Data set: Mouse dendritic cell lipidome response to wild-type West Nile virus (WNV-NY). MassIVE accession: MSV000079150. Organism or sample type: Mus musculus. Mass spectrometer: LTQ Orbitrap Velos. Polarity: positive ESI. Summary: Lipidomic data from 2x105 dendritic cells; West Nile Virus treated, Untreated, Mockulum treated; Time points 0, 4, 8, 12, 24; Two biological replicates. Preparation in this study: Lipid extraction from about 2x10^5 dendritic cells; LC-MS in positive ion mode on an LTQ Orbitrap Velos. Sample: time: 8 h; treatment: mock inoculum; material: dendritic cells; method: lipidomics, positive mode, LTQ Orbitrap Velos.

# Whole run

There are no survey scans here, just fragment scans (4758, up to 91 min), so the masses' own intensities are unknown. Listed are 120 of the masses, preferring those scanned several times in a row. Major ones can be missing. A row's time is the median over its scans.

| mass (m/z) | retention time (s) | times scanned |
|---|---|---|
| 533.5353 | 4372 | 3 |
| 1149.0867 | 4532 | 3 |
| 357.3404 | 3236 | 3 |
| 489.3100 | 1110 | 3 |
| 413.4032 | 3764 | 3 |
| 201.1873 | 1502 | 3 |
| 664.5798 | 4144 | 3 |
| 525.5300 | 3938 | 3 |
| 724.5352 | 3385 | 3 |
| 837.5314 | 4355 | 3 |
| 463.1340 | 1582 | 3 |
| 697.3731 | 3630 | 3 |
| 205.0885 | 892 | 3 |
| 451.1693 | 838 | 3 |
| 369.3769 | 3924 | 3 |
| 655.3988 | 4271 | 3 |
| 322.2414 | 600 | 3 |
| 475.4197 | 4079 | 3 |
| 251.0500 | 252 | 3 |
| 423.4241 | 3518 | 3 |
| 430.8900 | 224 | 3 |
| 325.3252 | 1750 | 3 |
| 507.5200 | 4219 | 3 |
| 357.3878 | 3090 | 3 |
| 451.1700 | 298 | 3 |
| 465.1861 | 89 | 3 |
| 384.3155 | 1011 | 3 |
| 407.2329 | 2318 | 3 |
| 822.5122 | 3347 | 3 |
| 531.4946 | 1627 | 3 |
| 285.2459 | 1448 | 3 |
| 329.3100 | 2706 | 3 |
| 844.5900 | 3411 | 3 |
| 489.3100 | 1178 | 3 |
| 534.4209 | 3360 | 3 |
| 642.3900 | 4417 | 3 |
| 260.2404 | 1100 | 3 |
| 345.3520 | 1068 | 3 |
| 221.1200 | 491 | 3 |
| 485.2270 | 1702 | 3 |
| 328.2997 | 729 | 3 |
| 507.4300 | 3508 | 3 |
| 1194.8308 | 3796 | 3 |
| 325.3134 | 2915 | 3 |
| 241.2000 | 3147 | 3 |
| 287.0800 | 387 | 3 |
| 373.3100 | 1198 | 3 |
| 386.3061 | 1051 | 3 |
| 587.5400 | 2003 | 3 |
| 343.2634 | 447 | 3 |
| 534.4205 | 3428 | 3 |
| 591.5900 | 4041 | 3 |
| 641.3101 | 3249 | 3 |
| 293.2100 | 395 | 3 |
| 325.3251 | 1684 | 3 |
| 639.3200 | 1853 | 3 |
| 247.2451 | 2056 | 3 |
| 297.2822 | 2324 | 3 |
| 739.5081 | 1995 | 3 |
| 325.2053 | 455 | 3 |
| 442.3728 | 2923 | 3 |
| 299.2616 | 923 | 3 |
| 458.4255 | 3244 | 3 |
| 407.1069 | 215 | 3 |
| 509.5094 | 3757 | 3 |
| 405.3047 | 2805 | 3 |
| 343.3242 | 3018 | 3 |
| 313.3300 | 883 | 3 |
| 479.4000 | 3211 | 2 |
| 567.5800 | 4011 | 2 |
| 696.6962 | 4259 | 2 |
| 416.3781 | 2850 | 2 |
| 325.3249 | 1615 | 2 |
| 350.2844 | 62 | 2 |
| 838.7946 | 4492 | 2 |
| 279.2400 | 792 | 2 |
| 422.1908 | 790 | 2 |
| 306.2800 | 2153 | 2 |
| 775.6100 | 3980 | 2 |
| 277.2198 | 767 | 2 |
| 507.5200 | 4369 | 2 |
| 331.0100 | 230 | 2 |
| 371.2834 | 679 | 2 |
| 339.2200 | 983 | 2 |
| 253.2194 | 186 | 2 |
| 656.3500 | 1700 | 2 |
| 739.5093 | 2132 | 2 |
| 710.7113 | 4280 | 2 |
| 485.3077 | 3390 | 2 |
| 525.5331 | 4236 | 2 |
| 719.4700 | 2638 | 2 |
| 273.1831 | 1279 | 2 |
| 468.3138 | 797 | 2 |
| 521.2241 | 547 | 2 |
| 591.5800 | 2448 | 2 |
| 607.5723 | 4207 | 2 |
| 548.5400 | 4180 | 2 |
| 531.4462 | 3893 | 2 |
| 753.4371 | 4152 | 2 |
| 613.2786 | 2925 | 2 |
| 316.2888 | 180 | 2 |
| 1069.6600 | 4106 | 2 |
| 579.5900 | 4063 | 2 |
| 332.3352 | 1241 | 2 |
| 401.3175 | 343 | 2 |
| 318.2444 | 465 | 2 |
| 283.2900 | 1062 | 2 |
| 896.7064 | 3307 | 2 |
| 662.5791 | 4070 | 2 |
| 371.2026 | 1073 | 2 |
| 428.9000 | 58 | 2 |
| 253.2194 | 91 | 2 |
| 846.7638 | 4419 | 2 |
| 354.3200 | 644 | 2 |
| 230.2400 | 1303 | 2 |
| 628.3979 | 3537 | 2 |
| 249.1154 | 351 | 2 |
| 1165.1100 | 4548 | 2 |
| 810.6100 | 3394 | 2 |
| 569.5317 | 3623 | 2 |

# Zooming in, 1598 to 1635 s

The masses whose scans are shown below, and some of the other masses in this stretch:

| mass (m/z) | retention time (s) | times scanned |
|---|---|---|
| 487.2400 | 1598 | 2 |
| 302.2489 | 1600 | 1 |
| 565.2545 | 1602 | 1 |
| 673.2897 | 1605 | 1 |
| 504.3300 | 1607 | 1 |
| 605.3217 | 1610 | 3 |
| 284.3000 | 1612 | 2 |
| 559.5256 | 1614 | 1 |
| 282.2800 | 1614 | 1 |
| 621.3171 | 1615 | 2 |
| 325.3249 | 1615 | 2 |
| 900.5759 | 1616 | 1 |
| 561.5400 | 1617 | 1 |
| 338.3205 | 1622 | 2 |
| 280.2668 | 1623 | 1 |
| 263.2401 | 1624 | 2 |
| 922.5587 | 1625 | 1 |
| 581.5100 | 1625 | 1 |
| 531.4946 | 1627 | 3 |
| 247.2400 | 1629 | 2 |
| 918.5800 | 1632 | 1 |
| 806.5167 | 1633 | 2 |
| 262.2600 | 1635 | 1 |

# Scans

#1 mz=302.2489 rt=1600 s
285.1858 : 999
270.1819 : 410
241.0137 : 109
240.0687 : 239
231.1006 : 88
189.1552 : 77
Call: Best ion formula, uncertain: C18H33NNaO+. This ion alone may not settle the call.

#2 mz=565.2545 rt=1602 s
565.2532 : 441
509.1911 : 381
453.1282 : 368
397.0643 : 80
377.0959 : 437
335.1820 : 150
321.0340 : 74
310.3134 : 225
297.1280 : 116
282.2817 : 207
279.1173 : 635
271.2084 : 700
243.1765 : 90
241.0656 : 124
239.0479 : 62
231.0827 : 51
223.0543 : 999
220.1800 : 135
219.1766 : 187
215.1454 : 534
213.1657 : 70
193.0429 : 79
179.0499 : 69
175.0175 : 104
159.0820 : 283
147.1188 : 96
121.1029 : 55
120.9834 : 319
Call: Best ion formula, uncertain: C29H43O7P2+. (p = 0.55).
Annotated peaks:
  m/z 121.1029 C9H13+
  m/z 147.1188 C11H15+
  m/z 159.0820 C11H11O+
  m/z 175.0175 C6H8O4P+
  m/z 213.1657 C16H21+
  m/z 215.1454 C15H19O+
  m/z 219.1766 C15H23O+
  m/z 243.1765 C17H23O+
  m/z 271.2084 C19H27O+
  m/z 321.0340 C11H15O7P2+
  m/z 377.0959 C15H23O7P2+ loss of C14H20
  m/z 397.0643 C17H19O7P2+ loss of C12H24
  m/z 453.1282 C21H27O7P2+ loss of C8H16
  m/z 509.1911 C25H35O7P2+ loss of C4H8
  m/z 565.2532 C29H43O7P2+ (precursor)

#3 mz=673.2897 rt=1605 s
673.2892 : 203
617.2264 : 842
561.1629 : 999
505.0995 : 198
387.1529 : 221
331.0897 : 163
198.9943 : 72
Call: Precursor loses C4H8 to 617.2264. Candidate ion formulas, none certain: C35H45O13+, score 0.35.

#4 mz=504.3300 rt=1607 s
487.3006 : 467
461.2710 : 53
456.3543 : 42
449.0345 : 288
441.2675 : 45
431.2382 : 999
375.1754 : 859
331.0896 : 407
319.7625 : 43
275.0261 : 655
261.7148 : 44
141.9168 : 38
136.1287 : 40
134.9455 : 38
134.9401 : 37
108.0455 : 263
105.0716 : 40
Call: Candidate ion formulas, none certain: C31H42N3O3+, score 0.08.

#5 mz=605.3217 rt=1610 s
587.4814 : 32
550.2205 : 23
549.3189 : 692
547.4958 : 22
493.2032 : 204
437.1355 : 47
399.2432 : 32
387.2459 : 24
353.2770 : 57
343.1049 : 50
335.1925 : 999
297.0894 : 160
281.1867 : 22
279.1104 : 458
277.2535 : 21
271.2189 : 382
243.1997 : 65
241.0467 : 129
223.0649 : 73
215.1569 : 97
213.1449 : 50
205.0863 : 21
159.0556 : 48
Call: Likely Bis (2,4-di-tert-butylphenyl) pentaerythritol diphosphite, CC(C)(C)c1ccc(OP2OCC3(CO2)COP(Oc2ccc(C(C)(C)C)cc2C(C)(C)C)OC3)c(C(C)(C)C)c1 (C33H50O6P2, [M+H]+). (p = 0.73). Class: Benzene and substituted derivatives. A better scan would help confirm this.
Annotated peaks:
  m/z 223.0649 C8H17O3P2+
  m/z 243.1997 C14H27O3+
  m/z 437.1355 C21H27O6P2+ loss of C12H24
Ranked candidates for C33H50O6P2 [M+H]+:
  Bis (2,4-di-tert-butylphenyl) pentaerythritol diphosphite, CC(C)(C)c1ccc(OP2OCC3(CO2)COP(Oc2ccc(C(C)(C)C)cc2C(C)(C)C)OC3)c(C(C)(C)C)c1 0.73
  none of these 0.27

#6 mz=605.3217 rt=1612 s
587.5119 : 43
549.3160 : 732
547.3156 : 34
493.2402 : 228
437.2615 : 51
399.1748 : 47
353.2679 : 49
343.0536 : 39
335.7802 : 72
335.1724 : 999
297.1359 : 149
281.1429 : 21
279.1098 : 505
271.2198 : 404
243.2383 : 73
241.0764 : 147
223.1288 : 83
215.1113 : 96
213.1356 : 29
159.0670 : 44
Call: Likely Bis (2,4-di-tert-butylphenyl) pentaerythritol diphosphite, CC(C)(C)c1ccc(OP2OCC3(CO2)COP(Oc2ccc(C(C)(C)C)cc2C(C)(C)C)OC3)c(C(C)(C)C)c1 (C33H50O6P2, [M+H]+). A better scan would help confirm this. (p = 0.73).
Annotated peaks:
  m/z 241.0764 C8H19O4P2+
Ranked candidates for C33H50O6P2 [M+H]+:
  Bis (2,4-di-tert-butylphenyl) pentaerythritol diphosphite, CC(C)(C)c1ccc(OP2OCC3(CO2)COP(Oc2ccc(C(C)(C)C)cc2C(C)(C)C)OC3)c(C(C)(C)C)c1 0.73
  none of these 0.27

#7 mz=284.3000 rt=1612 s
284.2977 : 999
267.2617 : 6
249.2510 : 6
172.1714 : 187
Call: Best ion formula, uncertain: C18H38NO+. (p = 0.79).
Annotated peaks:
  m/z 172.1714 C10H22NO+ loss of C8H16
  m/z 284.2977 C18H38NO+ (precursor)

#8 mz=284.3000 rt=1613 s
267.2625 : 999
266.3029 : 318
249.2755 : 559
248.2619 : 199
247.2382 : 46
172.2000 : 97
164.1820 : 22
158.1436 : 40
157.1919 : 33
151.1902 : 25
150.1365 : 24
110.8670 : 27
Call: Best ion formula, uncertain: C18H38NO+. A better scan would help confirm this. Some main peaks are unassigned, so the spectrum may be mixed.

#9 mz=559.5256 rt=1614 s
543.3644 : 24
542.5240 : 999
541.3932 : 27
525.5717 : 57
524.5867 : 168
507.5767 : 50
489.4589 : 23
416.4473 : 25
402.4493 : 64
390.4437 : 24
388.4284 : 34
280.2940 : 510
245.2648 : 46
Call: Tentatively the lipid FA 18:2 amide (C18H33NO, [2M+H]+). This ion alone may not settle the call. (p = 0.56)

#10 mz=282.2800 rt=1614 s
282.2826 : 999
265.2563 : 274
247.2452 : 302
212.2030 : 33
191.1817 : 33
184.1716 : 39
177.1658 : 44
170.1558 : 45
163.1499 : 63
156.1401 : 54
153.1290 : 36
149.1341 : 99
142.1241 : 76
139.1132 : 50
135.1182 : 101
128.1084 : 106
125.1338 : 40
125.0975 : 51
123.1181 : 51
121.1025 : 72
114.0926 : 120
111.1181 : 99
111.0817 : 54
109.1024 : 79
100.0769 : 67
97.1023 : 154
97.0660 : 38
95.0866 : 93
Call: Tentatively the lipid FA 18:1 amide (C18H35NO, [M+H]+). (p = 0.53).
Annotated peaks:
  m/z 95.0866 C7H11+ loss of C11H25NO
  m/z 97.0660 C6H9O+ loss of C12H27N
  m/z 97.1023 C7H13+ loss of C11H23NO
  m/z 100.0769 C5H10NO+ loss of C13H26
  m/z 109.1024 C8H13+ loss of C10H23NO
  m/z 111.0817 C7H11O+ loss of C11H25N
  m/z 111.1181 C8H15+ loss of C10H21NO
  m/z 114.0926 C6H12NO+ loss of C12H24
  m/z 121.1025 C9H13+
  m/z 123.1181 C9H15+ loss of C9H21NO
  m/z 125.0975 C8H13O+ loss of C10H23N
  m/z 125.1338 C9H17+ loss of C9H19NO
  m/z 128.1084 C7H14NO+ loss of C11H22
  m/z 135.1182 C10H15+
  m/z 139.1132 C9H15O+ loss of C9H21N
  m/z 142.1241 C8H16NO+ loss of C10H20
  m/z 149.1341 C11H17+
  m/z 153.1290 C10H17O+ loss of C8H19N
  m/z 156.1401 C9H18NO+ loss of C9H18
  m/z 170.1558 C10H20NO+ loss of C8H16
  m/z 184.1716 C11H22NO+ loss of C7H14
  m/z 212.2030 C13H26NO+ loss of C5H10
  m/z 247.2452 C18H31+ loss of H2O + NH3
  m/z 265.2563 C18H33O+ loss of NH3
  m/z 282.2826 C18H36NO+ (precursor)

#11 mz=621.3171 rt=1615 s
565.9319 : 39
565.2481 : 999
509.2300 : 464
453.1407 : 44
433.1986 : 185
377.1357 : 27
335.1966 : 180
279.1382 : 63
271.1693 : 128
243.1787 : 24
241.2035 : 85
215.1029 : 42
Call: Ion C33H51O7P2+, likely [M+H]+ of C33H50O7P2; structure open. A better scan would help confirm this. (p = 0.89).
Annotated peaks:
  m/z 433.1986 C20H35O6P2+ loss of C13H16O
  m/z 509.2300 C26H39O6P2+ loss of C7H12O
  m/z 565.2481 C29H43O7P2+ loss of C4H8
Ranked candidates for C33H50O7P2 [M+H]+:
  CC(C)(C)c1ccc(OP2OCC3(CO2)COP(=O)(Oc2ccc(C(C)(C)C)cc2C(C)(C)C)OC3)c(C(C)(C)C)c1 0.29
  CC(C)(C)c1ccc(OP2(=O)OCC3(CO2)COP(=O)(c2ccc(C(C)(C)C)cc2C(C)(C)C)OC3)c(C(C)(C)C)c1 (in silico) 0.03
  none of these 0.68

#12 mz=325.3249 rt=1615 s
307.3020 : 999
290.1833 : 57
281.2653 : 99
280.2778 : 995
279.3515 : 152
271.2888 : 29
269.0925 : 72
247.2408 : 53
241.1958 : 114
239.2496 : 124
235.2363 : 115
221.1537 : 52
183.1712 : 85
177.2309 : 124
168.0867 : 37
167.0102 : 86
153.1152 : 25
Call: Best ion formula, uncertain: C20H41N2O+. This ion alone may not settle the call. Some main peaks are unassigned, so the spectrum may be mixed.

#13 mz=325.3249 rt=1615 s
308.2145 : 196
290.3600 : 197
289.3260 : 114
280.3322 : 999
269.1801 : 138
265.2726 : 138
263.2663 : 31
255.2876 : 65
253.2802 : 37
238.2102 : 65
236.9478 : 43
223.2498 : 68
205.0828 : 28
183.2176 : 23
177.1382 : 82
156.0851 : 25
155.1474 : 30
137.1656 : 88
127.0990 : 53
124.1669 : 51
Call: Best ion formula, uncertain: C20H41N2O+. This ion alone may not settle the call. Some main peaks are unassigned, so the spectrum may be mixed.

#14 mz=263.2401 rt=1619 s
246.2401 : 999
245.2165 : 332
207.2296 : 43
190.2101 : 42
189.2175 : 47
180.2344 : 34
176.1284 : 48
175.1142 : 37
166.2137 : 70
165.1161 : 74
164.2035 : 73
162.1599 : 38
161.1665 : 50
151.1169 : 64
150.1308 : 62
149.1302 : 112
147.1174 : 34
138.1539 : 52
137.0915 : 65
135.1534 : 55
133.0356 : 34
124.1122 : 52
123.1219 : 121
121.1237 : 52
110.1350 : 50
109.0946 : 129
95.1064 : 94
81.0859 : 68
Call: Ion formula C18H31O+; adduct and structure open. A better scan would help confirm this. Some main peaks are unassigned, so the spectrum may be mixed.

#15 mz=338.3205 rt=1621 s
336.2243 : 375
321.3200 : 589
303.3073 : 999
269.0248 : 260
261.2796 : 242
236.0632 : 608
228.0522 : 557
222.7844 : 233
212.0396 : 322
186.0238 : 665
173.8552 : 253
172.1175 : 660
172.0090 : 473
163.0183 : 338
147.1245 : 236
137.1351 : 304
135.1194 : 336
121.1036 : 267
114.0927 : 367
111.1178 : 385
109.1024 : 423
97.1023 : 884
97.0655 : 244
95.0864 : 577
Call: Small ions: 137.1351 C10H17+, 135.1194 C10H15+, 121.1036 C9H13+, 111.1178 C8H15+, 97.1023 C7H13+.

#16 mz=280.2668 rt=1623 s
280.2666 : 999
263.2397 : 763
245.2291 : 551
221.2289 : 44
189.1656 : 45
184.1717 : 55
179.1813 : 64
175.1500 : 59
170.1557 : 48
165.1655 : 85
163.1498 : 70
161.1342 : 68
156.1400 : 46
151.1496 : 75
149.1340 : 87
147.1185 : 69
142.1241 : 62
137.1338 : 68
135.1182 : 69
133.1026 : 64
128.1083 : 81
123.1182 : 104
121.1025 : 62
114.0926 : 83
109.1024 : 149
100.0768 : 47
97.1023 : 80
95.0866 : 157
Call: Tentatively the lipid FA 18:2 amide (C18H33NO, [M+H]+). (p = 0.56).
Annotated peaks:
  m/z 95.0866 C7H11+ loss of C11H23NO
  m/z 97.1023 C7H13+ loss of C11H21NO
  m/z 100.0768 C5H10NO+ loss of C13H24
  m/z 109.1024 C8H13+ loss of C10H21NO
  m/z 114.0926 C6H12NO+ loss of C12H22
  m/z 121.1025 C9H13+ loss of C9H21NO
  m/z 123.1182 C9H15+ loss of C9H19NO
  m/z 128.1083 C7H14NO+ loss of C11H20
  m/z 133.1026 C10H13+
  m/z 135.1182 C10H15+ loss of C8H19NO
  m/z 137.1338 C10H17+ loss of C8H17NO
  m/z 142.1241 C8H16NO+ loss of C10H18
  m/z 147.1185 C11H15+
  m/z 149.1340 C11H17+ loss of C7H17NO
  m/z 151.1496 C11H19+ loss of C7H15NO
  m/z 156.1400 C9H18NO+ loss of C9H16
  m/z 163.1498 C12H19+ loss of C6H15NO
  m/z 165.1655 C12H21+ loss of C6H13NO
  m/z 170.1557 C10H20NO+ loss of C8H14
  m/z 179.1813 C13H23+ loss of C5H11NO
  m/z 184.1717 C11H22NO+ loss of C7H12
  m/z 221.2289 C16H29+ loss of C2H5NO
  m/z 245.2291 C18H29+ loss of H2O + NH3
  m/z 263.2397 C18H31O+ loss of NH3
  m/z 280.2666 C18H34NO+ (precursor)

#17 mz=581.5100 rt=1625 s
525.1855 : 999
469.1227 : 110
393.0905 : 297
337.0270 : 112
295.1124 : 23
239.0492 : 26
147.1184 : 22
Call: Best ion formula, uncertain: C36H66N2NaO2+. This ion alone may not settle the call.

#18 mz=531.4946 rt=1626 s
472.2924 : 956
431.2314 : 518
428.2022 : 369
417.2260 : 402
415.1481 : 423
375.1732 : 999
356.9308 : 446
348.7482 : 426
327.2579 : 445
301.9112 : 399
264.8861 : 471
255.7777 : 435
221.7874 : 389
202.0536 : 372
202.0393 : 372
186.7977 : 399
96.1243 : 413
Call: Best ion formula, uncertain: C34H63N2O2+. A better scan would help confirm this.

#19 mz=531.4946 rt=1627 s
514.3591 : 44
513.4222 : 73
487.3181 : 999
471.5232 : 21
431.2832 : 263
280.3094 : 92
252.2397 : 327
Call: Best ion formula, uncertain: C34H63N2O2+. A better scan would help confirm this. Some main peaks are unassigned, so the spectrum may be mixed.

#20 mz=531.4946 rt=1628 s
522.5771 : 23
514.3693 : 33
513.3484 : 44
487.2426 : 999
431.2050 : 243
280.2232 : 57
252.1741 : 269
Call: Best ion formula, uncertain: C34H63N2O2+. A better scan would help confirm this. Some main peaks are unassigned, so the spectrum may be mixed.

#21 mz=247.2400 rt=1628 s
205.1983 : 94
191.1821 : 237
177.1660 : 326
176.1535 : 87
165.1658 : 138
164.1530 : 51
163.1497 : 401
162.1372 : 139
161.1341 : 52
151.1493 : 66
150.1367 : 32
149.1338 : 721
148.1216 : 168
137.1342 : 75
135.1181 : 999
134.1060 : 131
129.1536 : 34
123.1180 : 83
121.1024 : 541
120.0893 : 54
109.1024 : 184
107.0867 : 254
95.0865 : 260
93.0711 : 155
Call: No annotation.

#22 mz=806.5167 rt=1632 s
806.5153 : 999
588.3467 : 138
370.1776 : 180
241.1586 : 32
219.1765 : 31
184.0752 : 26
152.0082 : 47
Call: [M+Na]+ of C48H69N3O6; a weak lead is CC(C)Cc1cc(Cn2c(=O)n(Cc3cc(CC(C)C)c(O)c(C(C)(C)C)c3)c(=O)n(Cc3cc(CC(C)C)c(O)c(C(C)(C)C)c3)c2=O)cc(C(C)(C)C)c1O or something close to it. (p = 0.51). Class: Benzene and substituted derivatives.
Annotated peaks:
  m/z 152.0082 C3H3N3NaO3+
  m/z 806.5153 C48H69N3NaO6+ (precursor)

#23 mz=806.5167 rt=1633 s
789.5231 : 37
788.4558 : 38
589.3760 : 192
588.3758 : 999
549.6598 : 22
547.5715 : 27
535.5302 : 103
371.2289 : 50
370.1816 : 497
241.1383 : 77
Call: Ion C48H69N3NaO6+, likely [M+Na]+ of C48H69N3O6; structure open. A better scan would help confirm this. (p = 0.75).
Annotated peaks:
  m/z 241.1383 C15H17N2O+

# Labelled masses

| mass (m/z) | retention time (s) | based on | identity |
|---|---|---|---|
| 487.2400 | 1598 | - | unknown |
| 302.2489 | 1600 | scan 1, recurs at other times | tentatively C18H33NNaO+ (perhaps background, or a peak's tail) |
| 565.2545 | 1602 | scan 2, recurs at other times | tentatively C29H43O7P2+ (perhaps background, or a peak's tail) |
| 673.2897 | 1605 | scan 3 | unknown |
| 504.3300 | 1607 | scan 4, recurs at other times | unknown (perhaps background, or a peak's tail) |
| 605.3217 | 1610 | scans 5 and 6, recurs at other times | likely Bis (2,4-di-tert-butylphenyl) pentaerythritol diphosphite, C33H50O6P2 [M+H]+, usually a lab contaminant (perhaps background, or a peak's tail) |
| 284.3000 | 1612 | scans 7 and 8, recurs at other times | tentatively C18H38NO+ (perhaps background, or a peak's tail) |
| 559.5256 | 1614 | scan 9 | tentatively FA 18:2 amide, C18H33NO [2M+H]+, usually a lab contaminant |
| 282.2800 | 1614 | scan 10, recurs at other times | tentatively FA 18:1 amide, C18H35NO [M+H]+, usually a lab contaminant (perhaps background, or a peak's tail) |
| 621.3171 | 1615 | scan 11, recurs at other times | probably C33H50O7P2 [M+H]+ (perhaps background, or a peak's tail) |
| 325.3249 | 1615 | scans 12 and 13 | tentatively C20H41N2O+ (the spectrum may be mixed) |
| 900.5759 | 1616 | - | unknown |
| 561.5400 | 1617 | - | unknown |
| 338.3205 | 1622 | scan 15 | unknown |
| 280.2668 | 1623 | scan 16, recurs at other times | tentatively FA 18:2 amide, C18H33NO [M+H]+ (perhaps background, or a peak's tail) |
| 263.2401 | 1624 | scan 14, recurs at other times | probably C18H31O+ (the spectrum may be mixed) (perhaps background, or a peak's tail) |
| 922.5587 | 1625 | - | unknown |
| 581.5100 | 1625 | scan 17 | tentatively C36H66N2NaO2+ |
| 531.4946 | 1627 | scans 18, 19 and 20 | tentatively C34H63N2O2+ |
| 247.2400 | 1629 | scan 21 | unknown |
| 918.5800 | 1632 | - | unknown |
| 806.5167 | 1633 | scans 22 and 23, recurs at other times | tentatively CC(C)Cc1cc(Cn2c(=O)n(Cc3cc(CC(C)C)c(O)c(C(C)(C)C)c3)c(=O)n(Cc3cc(CC(C)C)c(O)c(C(C)(C)C)c3)c2=O)cc(C(C)(C)C)c1O or an isomer, C48H69N3O6 [M+Na]+, usually a lab contaminant (perhaps background, or a peak's tail) |
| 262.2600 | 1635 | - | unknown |